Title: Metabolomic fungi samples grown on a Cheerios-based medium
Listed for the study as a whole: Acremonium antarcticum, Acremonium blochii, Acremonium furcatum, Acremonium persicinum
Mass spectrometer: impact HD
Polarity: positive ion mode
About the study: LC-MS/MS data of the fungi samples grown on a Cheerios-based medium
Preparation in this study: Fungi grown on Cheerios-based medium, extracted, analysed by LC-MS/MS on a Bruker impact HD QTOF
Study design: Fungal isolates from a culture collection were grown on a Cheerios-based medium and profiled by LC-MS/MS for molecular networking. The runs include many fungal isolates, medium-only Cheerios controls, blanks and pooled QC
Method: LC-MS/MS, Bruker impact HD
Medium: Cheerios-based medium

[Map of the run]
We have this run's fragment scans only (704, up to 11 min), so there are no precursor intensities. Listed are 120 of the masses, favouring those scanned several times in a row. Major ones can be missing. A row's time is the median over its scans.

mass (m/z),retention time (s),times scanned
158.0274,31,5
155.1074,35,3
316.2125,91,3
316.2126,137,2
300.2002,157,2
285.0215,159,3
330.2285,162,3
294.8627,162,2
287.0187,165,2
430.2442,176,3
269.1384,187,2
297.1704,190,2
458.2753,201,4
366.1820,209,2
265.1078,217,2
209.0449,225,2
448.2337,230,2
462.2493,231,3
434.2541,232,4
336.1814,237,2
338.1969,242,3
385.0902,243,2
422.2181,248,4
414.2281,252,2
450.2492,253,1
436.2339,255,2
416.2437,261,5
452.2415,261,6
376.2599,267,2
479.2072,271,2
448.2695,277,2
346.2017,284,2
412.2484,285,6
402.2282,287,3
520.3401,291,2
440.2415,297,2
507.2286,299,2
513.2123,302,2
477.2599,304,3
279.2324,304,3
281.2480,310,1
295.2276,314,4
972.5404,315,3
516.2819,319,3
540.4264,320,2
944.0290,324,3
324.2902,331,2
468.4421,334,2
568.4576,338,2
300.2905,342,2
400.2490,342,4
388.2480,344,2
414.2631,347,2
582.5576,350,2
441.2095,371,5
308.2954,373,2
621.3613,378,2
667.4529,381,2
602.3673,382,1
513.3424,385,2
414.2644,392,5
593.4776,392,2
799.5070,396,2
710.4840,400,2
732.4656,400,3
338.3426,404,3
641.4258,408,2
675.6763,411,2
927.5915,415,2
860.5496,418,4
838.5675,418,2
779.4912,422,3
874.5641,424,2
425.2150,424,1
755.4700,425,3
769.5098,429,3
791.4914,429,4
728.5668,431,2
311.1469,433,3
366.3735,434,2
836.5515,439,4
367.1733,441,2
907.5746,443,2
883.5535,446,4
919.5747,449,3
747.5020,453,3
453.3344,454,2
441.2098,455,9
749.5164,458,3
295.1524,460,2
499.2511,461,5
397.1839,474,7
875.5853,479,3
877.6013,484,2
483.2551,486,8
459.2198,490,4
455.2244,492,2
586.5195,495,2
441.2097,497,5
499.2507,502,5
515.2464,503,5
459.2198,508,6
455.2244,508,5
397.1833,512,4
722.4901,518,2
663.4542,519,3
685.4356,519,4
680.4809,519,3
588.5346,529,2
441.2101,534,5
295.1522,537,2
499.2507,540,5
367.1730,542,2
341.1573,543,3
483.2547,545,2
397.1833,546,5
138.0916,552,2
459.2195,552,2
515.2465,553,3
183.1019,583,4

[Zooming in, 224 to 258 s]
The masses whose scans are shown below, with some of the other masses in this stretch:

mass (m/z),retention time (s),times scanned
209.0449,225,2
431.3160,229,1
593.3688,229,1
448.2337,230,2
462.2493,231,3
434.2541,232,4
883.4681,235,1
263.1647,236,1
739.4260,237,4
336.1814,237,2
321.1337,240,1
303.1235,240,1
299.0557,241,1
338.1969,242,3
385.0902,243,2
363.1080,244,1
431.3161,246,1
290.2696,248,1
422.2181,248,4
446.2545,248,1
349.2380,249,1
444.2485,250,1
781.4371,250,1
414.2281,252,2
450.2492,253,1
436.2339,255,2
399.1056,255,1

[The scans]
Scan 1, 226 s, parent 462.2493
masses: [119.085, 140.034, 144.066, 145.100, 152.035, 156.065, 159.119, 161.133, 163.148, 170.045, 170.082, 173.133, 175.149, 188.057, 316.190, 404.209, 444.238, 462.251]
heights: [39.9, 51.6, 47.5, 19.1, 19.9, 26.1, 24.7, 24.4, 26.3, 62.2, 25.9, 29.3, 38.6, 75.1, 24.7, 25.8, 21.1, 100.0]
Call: Precursor loses H2O to 444.238. By mass alone: 173.133 C13H17+, 170.045 C7H8NO4+, 161.133 C12H17+, 156.065 C7H10NO3+, 144.066 C6H10NO3+, 140.034 C6H6NO3+, 119.085 C9H11+.

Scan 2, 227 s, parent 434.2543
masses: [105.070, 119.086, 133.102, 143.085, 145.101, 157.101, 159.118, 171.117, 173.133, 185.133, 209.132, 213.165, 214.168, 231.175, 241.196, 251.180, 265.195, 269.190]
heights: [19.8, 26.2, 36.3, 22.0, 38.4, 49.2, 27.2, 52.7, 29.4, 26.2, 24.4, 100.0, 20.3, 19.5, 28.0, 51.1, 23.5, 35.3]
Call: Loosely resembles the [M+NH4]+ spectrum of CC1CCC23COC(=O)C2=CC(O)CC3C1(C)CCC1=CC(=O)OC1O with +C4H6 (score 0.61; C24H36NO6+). Candidate ion formulas, none certain: C24H36NO6+ 0.82. Assuming C24H36NO6+: peaks explained: 269.190 C19H25O+, 251.180 C19H23+, 241.196 C18H25+, 231.175 C16H23O+, 213.165 C16H21+, 209.132 C16H17+, 185.133 C14H17+, 173.133 C13H17+, 171.117 C13H15+, 157.101 C12H13+, 145.101 C11H13+, 143.085 C11H11+, 133.102 C10H13+, 119.086 C9H11+, 105.070 C8H9+. Precursor loses C8H13NO5 to 231.175.

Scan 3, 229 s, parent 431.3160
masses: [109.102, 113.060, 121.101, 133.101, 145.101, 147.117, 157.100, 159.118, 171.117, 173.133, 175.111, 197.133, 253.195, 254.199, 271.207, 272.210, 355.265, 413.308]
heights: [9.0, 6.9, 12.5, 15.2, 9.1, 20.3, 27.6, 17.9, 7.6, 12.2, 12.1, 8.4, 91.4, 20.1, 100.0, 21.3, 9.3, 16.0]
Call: Ion C27H43O4+, likely [M+H]+ of C27H42O4; structure open. Confidence 0.97. Likely class: Steroids and steroid derivatives.
Fragment ions:
  m/z 271.207 C19H27O+ loss of C8H16O3
  m/z 253.195 C19H25+ loss of C8H18O4
  m/z 197.133 C15H17+
  m/z 173.133 C13H17+
  m/z 171.117 C13H15+
  m/z 159.118 C12H15+
  m/z 147.117 C11H15+
  m/z 145.101 C11H13+
  m/z 133.101 C10H13+
  m/z 121.101 C9H13+
  m/z 113.060 C6H9O2+
  m/z 109.102 C8H13+

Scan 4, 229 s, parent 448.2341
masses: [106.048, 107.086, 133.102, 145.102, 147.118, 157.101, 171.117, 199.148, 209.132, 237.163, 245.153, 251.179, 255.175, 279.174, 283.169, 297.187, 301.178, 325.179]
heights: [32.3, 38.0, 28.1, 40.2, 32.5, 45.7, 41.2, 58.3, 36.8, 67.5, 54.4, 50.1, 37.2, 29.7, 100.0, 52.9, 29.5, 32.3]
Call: Best ion formula, uncertain: C24H34NO7+. Confidence 0.76.
Fragment ions:
  m/z 283.169 C19H23O2+ loss of C5H11NO5
  m/z 279.174 C20H23O+ loss of C4H11NO6
  m/z 255.175 C18H23O+ loss of C6H11NO6
  m/z 245.153 C16H21O2+
  m/z 209.132 C16H17+
  m/z 199.148 C15H19+
  m/z 171.117 C13H15+
  m/z 157.101 C12H13+
  m/z 147.118 C11H15+
  m/z 145.102 C11H13+
  m/z 133.102 C10H13+
  m/z 107.086 C8H11+

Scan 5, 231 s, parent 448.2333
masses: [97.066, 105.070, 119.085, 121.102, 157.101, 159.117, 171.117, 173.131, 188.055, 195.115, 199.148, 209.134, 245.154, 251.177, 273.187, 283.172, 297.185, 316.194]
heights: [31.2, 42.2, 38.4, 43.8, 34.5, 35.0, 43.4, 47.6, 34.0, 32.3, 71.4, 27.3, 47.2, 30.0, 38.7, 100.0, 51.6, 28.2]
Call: Best ion formula, uncertain: C24H34NO7+. Confidence 0.76.
Fragment ions:
  m/z 297.185 C20H25O2+ loss of C4H9NO5
  m/z 245.154 C16H21O2+
  m/z 209.134 C16H17+
  m/z 188.055 C7H10NO5+
  m/z 171.117 C13H15+
  m/z 159.117 C12H15+
  m/z 157.101 C12H13+
  m/z 121.102 C9H13+
  m/z 119.085 C9H11+
  m/z 105.070 C8H9+
  m/z 97.066 C6H9O+

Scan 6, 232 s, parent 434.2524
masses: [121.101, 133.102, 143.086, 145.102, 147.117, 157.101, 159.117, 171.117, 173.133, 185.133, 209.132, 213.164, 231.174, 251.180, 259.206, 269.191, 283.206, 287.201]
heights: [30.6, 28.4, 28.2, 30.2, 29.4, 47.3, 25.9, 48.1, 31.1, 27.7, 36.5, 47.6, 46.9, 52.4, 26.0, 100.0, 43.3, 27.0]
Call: Candidate ion formulas, none certain: C22H37NNaO6+ 0.11. By mass alone: 173.133 C13H17+, 171.117 C13H15+, 159.117 C12H15+, 157.101 C12H13+, 145.102 C11H13+, 143.086 C11H11+, 133.102 C10H13+, 121.101 C9H13+.

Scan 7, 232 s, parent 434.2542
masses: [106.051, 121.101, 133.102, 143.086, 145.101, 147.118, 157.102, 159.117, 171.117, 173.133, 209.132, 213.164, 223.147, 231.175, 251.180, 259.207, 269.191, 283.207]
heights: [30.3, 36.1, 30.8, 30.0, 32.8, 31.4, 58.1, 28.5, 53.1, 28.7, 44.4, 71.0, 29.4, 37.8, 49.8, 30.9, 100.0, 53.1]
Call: Precursor loses C8H13NO5 to 231.175. By mass alone: 173.133 C13H17+, 159.117 C12H15+, 157.102 C12H13+, 133.102 C10H13+, 121.101 C9H13+, 106.051 C3H8NO3+.

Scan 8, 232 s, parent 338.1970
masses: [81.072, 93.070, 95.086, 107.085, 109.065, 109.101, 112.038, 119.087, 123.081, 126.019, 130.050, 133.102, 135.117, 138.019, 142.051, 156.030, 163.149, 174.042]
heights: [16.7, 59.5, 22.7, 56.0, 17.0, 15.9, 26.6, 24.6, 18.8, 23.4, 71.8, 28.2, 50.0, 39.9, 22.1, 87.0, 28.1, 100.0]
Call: Ion C18H28NO5+, likely [M+H]+ of C18H27NO5; structure open. Confidence 0.97.
Fragment ions:
  m/z 163.149 C12H19+ loss of C6H9NO5
  m/z 156.030 C6H6NO4+ loss of C12H22O
  m/z 142.051 C6H8NO3+ loss of C12H20O2
  m/z 138.019 C6H4NO3+
  m/z 135.117 C10H15+
  m/z 133.102 C10H13+
  m/z 130.050 C5H8NO3+
  m/z 126.019 C5H4NO3+
  m/z 119.087 C9H11+
  m/z 109.101 C8H13+
  m/z 109.065 C7H9O+
  m/z 107.085 C8H11+
  m/z 95.086 C7H11+
  m/z 93.070 C7H9+

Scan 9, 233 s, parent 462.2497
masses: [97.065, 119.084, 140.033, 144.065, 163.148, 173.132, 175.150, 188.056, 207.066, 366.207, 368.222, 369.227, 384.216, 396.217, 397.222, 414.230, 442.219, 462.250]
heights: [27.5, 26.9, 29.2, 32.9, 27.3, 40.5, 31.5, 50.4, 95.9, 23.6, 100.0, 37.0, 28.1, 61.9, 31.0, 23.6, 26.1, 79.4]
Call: Best ion formula, uncertain: C25H36NO7+. Confidence 0.57.
Fragment ions:
  m/z 462.250 C25H36NO7+ precursor
  m/z 414.230 C24H32NO5+ loss of CH4O2
  m/z 397.222 C21H33O7+ loss of C4H3N
  m/z 396.217 C24H30NO4+
  m/z 384.216 C20H32O7+•
  m/z 368.222 C23H30NO3+ loss of C2H6O4
  m/z 366.207 C23H28NO3+
  m/z 207.066 C11H11O4+
  m/z 188.056 C7H10NO5+
  m/z 173.132 C13H17+
  m/z 163.148 C12H19+
  m/z 97.065 C6H9O+

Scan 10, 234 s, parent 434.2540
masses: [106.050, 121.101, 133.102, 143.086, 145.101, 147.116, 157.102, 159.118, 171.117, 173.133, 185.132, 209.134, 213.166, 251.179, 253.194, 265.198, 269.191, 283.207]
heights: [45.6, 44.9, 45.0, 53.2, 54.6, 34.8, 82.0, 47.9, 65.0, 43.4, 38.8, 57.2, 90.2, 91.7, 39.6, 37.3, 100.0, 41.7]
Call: By mass alone: 173.133 C13H17+, 171.117 C13H15+, 159.118 C12H15+, 157.102 C12H13+, 145.101 C11H13+, 143.086 C11H11+, 133.102 C10H13+, 106.050 C3H8NO3+.

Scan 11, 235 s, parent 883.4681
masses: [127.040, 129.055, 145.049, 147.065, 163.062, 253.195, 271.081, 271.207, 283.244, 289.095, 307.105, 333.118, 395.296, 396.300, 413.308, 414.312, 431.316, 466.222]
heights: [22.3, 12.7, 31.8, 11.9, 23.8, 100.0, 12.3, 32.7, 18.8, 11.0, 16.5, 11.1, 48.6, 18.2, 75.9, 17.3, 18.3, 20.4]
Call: Best ion formula, uncertain: C45H71O17+. Confidence 0.70. Likely class: Steroids and steroid derivatives.
Fragment ions:
  m/z 466.222 C24H34O9+•
  m/z 431.316 C27H43O4+
  m/z 395.296 C27H39O2+
  m/z 333.118 C14H21O9+
  m/z 271.207 C19H27O+
  m/z 271.081 C12H15O7+
  m/z 253.195 C19H25+
  m/z 147.065 C6H11O4+
  m/z 145.049 C6H9O4+
  m/z 129.055 C6H9O3+
  m/z 127.040 C6H7O3+

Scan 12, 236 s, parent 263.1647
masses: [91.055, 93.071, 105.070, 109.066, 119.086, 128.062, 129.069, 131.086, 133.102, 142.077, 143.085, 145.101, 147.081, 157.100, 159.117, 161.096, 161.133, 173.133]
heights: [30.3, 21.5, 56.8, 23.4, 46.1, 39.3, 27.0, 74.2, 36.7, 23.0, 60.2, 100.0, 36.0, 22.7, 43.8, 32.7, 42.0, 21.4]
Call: Composition C16H23O3+; not identified further. Confidence 1.00.
Fragment ions:
  m/z 173.133 C13H17+ loss of C3H6O3
  m/z 161.133 C12H17+ loss of C4H6O3
  m/z 161.096 C11H13O+ loss of C5H10O2
  m/z 159.117 C12H15+ loss of C4H8O3
  m/z 147.081 C10H11O+ loss of C6H12O2
  m/z 145.101 C11H13+ loss of C5H10O3
  m/z 143.085 C11H11+ loss of C5H12O3
  m/z 133.102 C10H13+ loss of C6H10O3
  m/z 131.086 C10H11+ loss of C6H12O3
  m/z 128.062 C10H8+•
  m/z 119.086 C9H11+ loss of C7H12O3
  m/z 109.066 C7H9O+ loss of C9H14O2
  m/z 105.070 C8H9+ loss of C8H14O3
  m/z 93.071 C7H9+ loss of C9H14O3
  m/z 91.055 C7H7+ loss of C9H16O3

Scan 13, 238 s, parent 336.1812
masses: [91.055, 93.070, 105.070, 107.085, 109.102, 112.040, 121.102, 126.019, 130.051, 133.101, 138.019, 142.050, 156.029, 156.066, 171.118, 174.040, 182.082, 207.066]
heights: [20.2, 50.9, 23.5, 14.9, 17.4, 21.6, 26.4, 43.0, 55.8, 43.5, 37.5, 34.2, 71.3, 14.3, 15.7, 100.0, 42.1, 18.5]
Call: Ion C18H26NO5+, likely [M+H]+ of C18H25NO5; structure open. Confidence 0.94.
Fragment ions:
  m/z 207.066 C11H11O4+ loss of C7H15NO
  m/z 182.082 C9H12NO3+ loss of C9H14O2
  m/z 174.040 C6H8NO5+ loss of C12H18
  m/z 171.118 C13H15+ loss of C5H11NO5
  m/z 156.066 C7H10NO3+ loss of C11H16O2
  m/z 156.029 C6H6NO4+ loss of C12H20O
  m/z 142.050 C6H8NO3+ loss of C12H18O2
  m/z 138.019 C6H4NO3+ loss of C12H22O2
  m/z 133.101 C10H13+
  m/z 130.051 C5H8NO3+
  m/z 126.019 C5H4NO3+
  m/z 121.102 C9H13+
  m/z 112.040 C5H6NO2+
  m/z 109.102 C8H13+
  m/z 107.085 C8H11+
  m/z 105.070 C8H9+
  m/z 93.070 C7H9+
  m/z 91.055 C7H7+

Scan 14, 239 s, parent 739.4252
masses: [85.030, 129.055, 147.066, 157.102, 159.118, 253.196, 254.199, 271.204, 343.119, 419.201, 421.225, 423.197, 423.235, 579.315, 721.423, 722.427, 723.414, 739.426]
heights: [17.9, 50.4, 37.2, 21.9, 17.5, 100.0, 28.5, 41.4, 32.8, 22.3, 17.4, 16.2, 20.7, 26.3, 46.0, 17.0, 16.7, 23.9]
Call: Best ion formula, uncertain: C37H64NaO13+. Confidence 0.55.
Fragment ions:
  m/z 739.426 C37H64NaO13+ precursor
  m/z 579.315 C29H48NaO10+ loss of C8H16O3
  m/z 343.119 C19H19O6+
  m/z 271.204 C17H28NaO+
  m/z 253.196 C19H25+
  m/z 157.102 C12H13+
  m/z 147.066 C6H11O4+
  m/z 129.055 C6H9O3+

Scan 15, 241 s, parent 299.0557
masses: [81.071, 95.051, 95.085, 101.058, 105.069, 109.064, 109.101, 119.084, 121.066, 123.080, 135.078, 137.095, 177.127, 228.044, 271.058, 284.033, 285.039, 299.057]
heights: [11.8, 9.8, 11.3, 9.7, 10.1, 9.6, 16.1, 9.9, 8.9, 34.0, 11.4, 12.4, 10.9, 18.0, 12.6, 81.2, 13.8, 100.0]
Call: Best ion formula, uncertain: C16H11O6+.

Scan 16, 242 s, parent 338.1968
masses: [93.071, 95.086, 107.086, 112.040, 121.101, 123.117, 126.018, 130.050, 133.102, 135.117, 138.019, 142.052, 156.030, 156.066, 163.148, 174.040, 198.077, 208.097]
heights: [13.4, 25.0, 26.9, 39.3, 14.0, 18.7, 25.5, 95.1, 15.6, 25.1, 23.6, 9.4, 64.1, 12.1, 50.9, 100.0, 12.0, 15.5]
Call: Ion C18H28NO5+, likely [M+H]+ of C18H27NO5; structure open. Confidence 0.98.
Fragment ions:
  m/z 208.097 C11H14NO3+ loss of C7H14O2
  m/z 198.077 C9H12NO4+ loss of C9H16O
  m/z 174.040 C6H8NO5+ loss of C12H20
  m/z 163.148 C12H19+ loss of C6H9NO5
  m/z 156.066 C7H10NO3+ loss of C11H18O2
  m/z 156.030 C6H6NO4+ loss of C12H22O
  m/z 138.019 C6H4NO3+
  m/z 135.117 C10H15+
  m/z 133.102 C10H13+
  m/z 130.050 C5H8NO3+
  m/z 126.018 C5H4NO3+
  m/z 123.117 C9H15+
  m/z 121.101 C9H13+
  m/z 112.040 C5H6NO2+
  m/z 107.086 C8H11+
  m/z 95.086 C7H11+
  m/z 93.071 C7H9+

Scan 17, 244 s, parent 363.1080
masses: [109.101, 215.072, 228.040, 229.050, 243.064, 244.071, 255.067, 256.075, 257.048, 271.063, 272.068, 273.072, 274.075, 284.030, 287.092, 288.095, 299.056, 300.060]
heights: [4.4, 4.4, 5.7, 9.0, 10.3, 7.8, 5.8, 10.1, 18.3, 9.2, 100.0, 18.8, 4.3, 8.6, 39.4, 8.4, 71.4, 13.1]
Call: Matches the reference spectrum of methyl asterrate. Formula C18H18O8, ion [M+H]+, structure c1c(C)cc(O)c(C(=O)OC)c1Oc1c(OC)cc(O)cc1C(=O)OC. Belongs to Benzenoids > Benzene and substituted derivatives.
Fragment ions:
  m/z 299.056 C16H11O6+
  m/z 287.092 C16H15O5+ loss of C2H4O3
  m/z 272.068 C15H12O5+•
  m/z 255.067 C15H11O4+ loss of C3H8O4
  m/z 229.050 C13H9O4+ loss of C5H10O4
  m/z 215.072 C13H11O3+ loss of C5H8O5

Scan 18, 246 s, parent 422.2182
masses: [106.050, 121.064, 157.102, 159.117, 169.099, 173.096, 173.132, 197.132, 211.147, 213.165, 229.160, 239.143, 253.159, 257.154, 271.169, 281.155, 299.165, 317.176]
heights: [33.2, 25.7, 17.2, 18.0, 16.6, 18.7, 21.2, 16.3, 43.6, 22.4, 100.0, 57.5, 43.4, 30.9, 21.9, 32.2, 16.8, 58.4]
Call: Ion C22H32NO7+, likely [M+H]+ of C22H31NO7; structure open. Confidence 0.87.
Fragment ions:
  m/z 317.176 C19H25O4+ loss of C3H7NO3
  m/z 299.165 C19H23O3+ loss of C3H9NO4
  m/z 281.155 C19H21O2+
  m/z 271.169 C18H23O2+ loss of C4H9NO5
  m/z 257.154 C17H21O2+ loss of C5H11NO5
  m/z 253.159 C18H21O+ loss of C4H11NO6
  m/z 239.143 C17H19O+ loss of C5H13NO6
  m/z 229.160 C16H21O+ loss of C6H11NO6
  m/z 213.165 C16H21+
  m/z 197.132 C15H17+
  m/z 173.132 C13H17+
  m/z 173.096 C12H13O+
  m/z 159.117 C12H15+
  m/z 157.102 C12H13+
  m/z 106.050 C3H8NO3+

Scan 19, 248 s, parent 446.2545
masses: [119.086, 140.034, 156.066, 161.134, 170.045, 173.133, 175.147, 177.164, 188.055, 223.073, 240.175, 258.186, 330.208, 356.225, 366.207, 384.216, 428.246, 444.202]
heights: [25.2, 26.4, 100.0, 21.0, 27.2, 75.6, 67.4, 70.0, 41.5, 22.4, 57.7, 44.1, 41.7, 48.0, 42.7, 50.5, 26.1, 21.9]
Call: Ion C25H36NO6+, likely [M+H]+ of C25H35NO6; structure open. Confidence 0.91.
Possible structures for C25H35NO6 [M+H]+ (probability):
  CC=C(C)C1C=CC2CC(C)CC(C)C2C1C(O)=C1C(=O)NC(CC(C)(O)C(=O)O)C1=O 32%
  Neopestalotin D, CC=CC1C(C)=CC2CC(COC(C)=O)CCC2C1(C)C(O)=C1C(=O)NC(C(C)O)C1=O 13%
  other 55%
Fragment ions:
  m/z 366.207 C23H28NO3+
  m/z 330.208 C20H28NO3+ loss of C5H8O3
  m/z 258.186 C17H24NO+ loss of C8H12O5
  m/z 240.175 C17H22N+
  m/z 188.055 C7H10NO5+
  m/z 177.164 C13H21+
  m/z 173.133 C13H17+
  m/z 170.045 C7H8NO4+
  m/z 156.066 C7H10NO3+
  m/z 140.034 C6H6NO3+
  m/z 119.086 C9H11+

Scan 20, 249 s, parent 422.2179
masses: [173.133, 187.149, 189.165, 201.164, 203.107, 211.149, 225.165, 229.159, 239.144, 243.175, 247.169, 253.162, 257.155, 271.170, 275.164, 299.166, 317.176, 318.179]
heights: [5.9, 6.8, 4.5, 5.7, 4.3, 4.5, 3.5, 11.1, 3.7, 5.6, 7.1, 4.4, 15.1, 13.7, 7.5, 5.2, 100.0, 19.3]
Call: Composition C22H32NO7+; not identified further. Confidence 0.94.
Fragment ions:
  m/z 317.176 C19H25O4+ loss of C3H7NO3
  m/z 275.164 C17H23O3+ loss of C5H9NO4
  m/z 271.170 C18H23O2+ loss of C4H9NO5
  m/z 257.155 C17H21O2+ loss of C5H11NO5
  m/z 247.169 C16H23O2+ loss of C6H9NO5
  m/z 243.175 C17H23O+ loss of C5H9NO6
  m/z 229.159 C16H21O+ loss of C6H11NO6
  m/z 211.149 C16H19+
  m/z 203.107 C13H15O2+
  m/z 201.164 C15H21+
  m/z 189.165 C14H21+
  m/z 187.149 C14H19+
  m/z 173.133 C13H17+

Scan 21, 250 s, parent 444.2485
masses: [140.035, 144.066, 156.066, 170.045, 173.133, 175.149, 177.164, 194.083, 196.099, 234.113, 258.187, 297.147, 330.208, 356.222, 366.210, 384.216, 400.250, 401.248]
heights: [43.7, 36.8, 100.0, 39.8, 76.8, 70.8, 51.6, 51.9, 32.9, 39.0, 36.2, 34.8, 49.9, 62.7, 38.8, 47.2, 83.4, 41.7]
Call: By mass alone: 173.133 C13H17+, 156.066 C7H10NO3+, 144.066 C6H10NO3+.

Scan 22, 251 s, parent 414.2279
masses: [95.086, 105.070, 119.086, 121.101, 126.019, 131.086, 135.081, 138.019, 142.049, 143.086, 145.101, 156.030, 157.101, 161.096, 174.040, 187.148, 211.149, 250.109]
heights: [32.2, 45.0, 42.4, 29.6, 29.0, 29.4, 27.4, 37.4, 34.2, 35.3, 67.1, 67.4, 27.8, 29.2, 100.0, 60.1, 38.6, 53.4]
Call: Ion C24H32NO5+, likely [M+H]+ of C24H31NO5; structure open. Confidence 0.90.
Fragment ions:
  m/z 250.109 C13H16NO4+ loss of C11H16O
  m/z 211.149 C16H19+
  m/z 187.148 C14H19+
  m/z 174.040 C6H8NO5+
  m/z 161.096 C11H13O+
  m/z 157.101 C12H13+
  m/z 156.030 C6H6NO4+
  m/z 145.101 C11H13+
  m/z 143.086 C11H11+
  m/z 142.049 C6H8NO3+
  m/z 138.019 C6H4NO3+
  m/z 135.081 C9H11O+
  m/z 131.086 C10H11+
  m/z 126.019 C5H4NO3+
  m/z 121.101 C9H13+
  m/z 119.086 C9H11+
  m/z 105.070 C8H9+
  m/z 95.086 C7H11+

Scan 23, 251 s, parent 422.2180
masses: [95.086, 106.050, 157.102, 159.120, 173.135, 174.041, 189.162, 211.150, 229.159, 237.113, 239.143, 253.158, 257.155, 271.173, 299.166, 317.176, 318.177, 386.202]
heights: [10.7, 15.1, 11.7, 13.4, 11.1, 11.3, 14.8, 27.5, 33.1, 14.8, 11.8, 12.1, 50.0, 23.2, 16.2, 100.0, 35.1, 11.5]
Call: Ion C22H32NO7+, likely [M+H]+ of C22H31NO7; structure open. Confidence 0.89.
Fragment ions:
  m/z 317.176 C19H25O4+ loss of C3H7NO3
  m/z 299.166 C19H23O3+ loss of C3H9NO4
  m/z 239.143 C17H19O+ loss of C5H13NO6
  m/z 237.113 C13H17O4+ loss of C9H15NO3
  m/z 229.159 C16H21O+ loss of C6H11NO6
  m/z 174.041 C6H8NO5+
  m/z 157.102 C12H13+
  m/z 106.050 C3H8NO3+
  m/z 95.086 C7H11+

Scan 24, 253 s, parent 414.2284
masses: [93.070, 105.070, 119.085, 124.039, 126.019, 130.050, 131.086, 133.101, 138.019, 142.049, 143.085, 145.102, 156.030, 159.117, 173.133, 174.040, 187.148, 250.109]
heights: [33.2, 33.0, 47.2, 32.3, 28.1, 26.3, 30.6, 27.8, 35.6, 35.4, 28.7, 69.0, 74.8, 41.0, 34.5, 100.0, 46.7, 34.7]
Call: Ion C24H32NO5+, likely [M+H]+ of C24H31NO5; structure open. Confidence 0.89.
Fragment ions:
  m/z 250.109 C13H16NO4+ loss of C11H16O
  m/z 187.148 C14H19+
  m/z 174.040 C6H8NO5+
  m/z 173.133 C13H17+
  m/z 159.117 C12H15+
  m/z 156.030 C6H6NO4+
  m/z 145.102 C11H13+
  m/z 143.085 C11H11+
  m/z 142.049 C6H8NO3+
  m/z 138.019 C6H4NO3+
  m/z 133.101 C10H13+
  m/z 131.086 C10H11+
  m/z 130.050 C5H8NO3+
  m/z 126.019 C5H4NO3+
  m/z 124.039 C6H6NO2+
  m/z 119.085 C9H11+
  m/z 105.070 C8H9+
  m/z 93.070 C7H9+

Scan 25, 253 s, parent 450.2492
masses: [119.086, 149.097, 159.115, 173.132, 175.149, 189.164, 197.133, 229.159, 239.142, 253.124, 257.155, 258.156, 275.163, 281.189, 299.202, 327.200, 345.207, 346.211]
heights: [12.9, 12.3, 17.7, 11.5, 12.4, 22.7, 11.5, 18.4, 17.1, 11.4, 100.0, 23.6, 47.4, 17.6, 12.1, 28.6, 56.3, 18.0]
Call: Best ion formula, uncertain: C24H36NO7+. Confidence 0.79.
Fragment ions:
  m/z 345.207 C21H29O4+ loss of C3H7NO3
  m/z 257.155 C17H21O2+ loss of C7H15NO5
  m/z 229.159 C16H21O+
  m/z 197.133 C15H17+
  m/z 189.164 C14H21+
  m/z 175.149 C13H19+
  m/z 173.132 C13H17+
  m/z 149.097 C10H13O+
  m/z 119.086 C9H11+

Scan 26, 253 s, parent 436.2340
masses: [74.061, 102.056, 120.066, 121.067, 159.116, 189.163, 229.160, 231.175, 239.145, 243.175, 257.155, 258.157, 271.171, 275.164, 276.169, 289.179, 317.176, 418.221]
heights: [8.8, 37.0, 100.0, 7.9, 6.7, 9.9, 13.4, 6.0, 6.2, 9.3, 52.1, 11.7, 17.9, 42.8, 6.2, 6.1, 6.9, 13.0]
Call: Ion C23H34NO7+, likely [M+H]+ of C23H33NO7; structure open. Confidence 0.81.
Fragment ions:
  m/z 317.176 C19H25O4+ loss of C4H9NO3
  m/z 275.164 C17H23O3+ loss of C6H11NO4
  m/z 257.155 C17H21O2+ loss of C6H13NO5
  m/z 243.175 C17H23O+ loss of C6H11NO6
  m/z 231.175 C16H23O+
  m/z 229.160 C16H21O+
  m/z 159.116 C12H15+
  m/z 120.066 C4H10NO3+
  m/z 102.056 C4H8NO2+
  m/z 74.061 C3H8NO+

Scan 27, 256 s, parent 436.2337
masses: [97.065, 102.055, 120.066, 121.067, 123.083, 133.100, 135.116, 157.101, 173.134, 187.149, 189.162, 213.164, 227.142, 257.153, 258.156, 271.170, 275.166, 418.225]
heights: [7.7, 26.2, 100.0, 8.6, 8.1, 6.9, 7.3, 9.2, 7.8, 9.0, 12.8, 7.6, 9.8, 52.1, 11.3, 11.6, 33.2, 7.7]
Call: Ion C23H34NO7+, likely [M+H]+ of C23H33NO7; structure open. Confidence 0.79.
Fragment ions:
  m/z 275.166 C17H23O3+ loss of C6H11NO4
  m/z 271.170 C18H23O2+ loss of C5H11NO5
  m/z 257.153 C17H21O2+ loss of C6H13NO5
  m/z 213.164 C16H21+
  m/z 187.149 C14H19+
  m/z 173.134 C13H17+
  m/z 157.101 C12H13+
  m/z 135.116 C10H15+
  m/z 120.066 C4H10NO3+
  m/z 102.055 C4H8NO2+
  m/z 97.065 C6H9O+

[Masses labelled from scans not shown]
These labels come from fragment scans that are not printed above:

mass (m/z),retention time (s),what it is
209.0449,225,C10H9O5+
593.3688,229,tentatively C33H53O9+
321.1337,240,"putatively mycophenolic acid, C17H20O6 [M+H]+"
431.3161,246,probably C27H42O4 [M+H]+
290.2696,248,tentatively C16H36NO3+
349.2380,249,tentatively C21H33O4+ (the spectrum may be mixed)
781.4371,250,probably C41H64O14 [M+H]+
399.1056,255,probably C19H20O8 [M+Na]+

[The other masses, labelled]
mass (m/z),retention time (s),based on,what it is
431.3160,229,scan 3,probably C27H42O4 [M+H]+
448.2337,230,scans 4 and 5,tentatively C24H34NO7+
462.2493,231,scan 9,tentatively C25H36NO7+
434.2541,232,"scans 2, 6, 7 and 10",unknown
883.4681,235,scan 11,tentatively C45H71O17+
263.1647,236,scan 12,C16H23O3+
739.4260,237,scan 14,tentatively C37H64NaO13+
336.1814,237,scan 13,probably C18H25NO5 [M+H]+
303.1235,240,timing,probably [M+H-H2O]+ of the molecule that gives 321.1337 (putatively mycophenolic acid)
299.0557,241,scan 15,tentatively C16H11O6+
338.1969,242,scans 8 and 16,probably C18H27NO5 [M+H]+
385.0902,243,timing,probably [M+Na]+ of the molecule that gives 363.1080 (putatively methyl asterrate)
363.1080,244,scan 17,"putatively methyl asterrate, C18H18O8 [M+H]+"
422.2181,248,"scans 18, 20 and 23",probably C22H31NO7 [M+H]+
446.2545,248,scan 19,probably C25H35NO6 [M+H]+
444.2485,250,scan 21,unknown
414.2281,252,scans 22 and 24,probably C24H31NO5 [M+H]+
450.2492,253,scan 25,tentatively C24H36NO7+
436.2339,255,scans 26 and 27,probably C23H33NO7 [M+H]+

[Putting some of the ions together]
- At 240 s, 2 masses probably come from one molecule, putatively mycophenolic acid (C17H20O6): 321.1337 [M+H]+ and 303.1235 [M+H-H2O]+.
- At 244 s, 2 masses probably come from one molecule, putatively methyl asterrate (C18H18O8): 363.1080 [M+H]+ and 385.0902 [M+Na]+.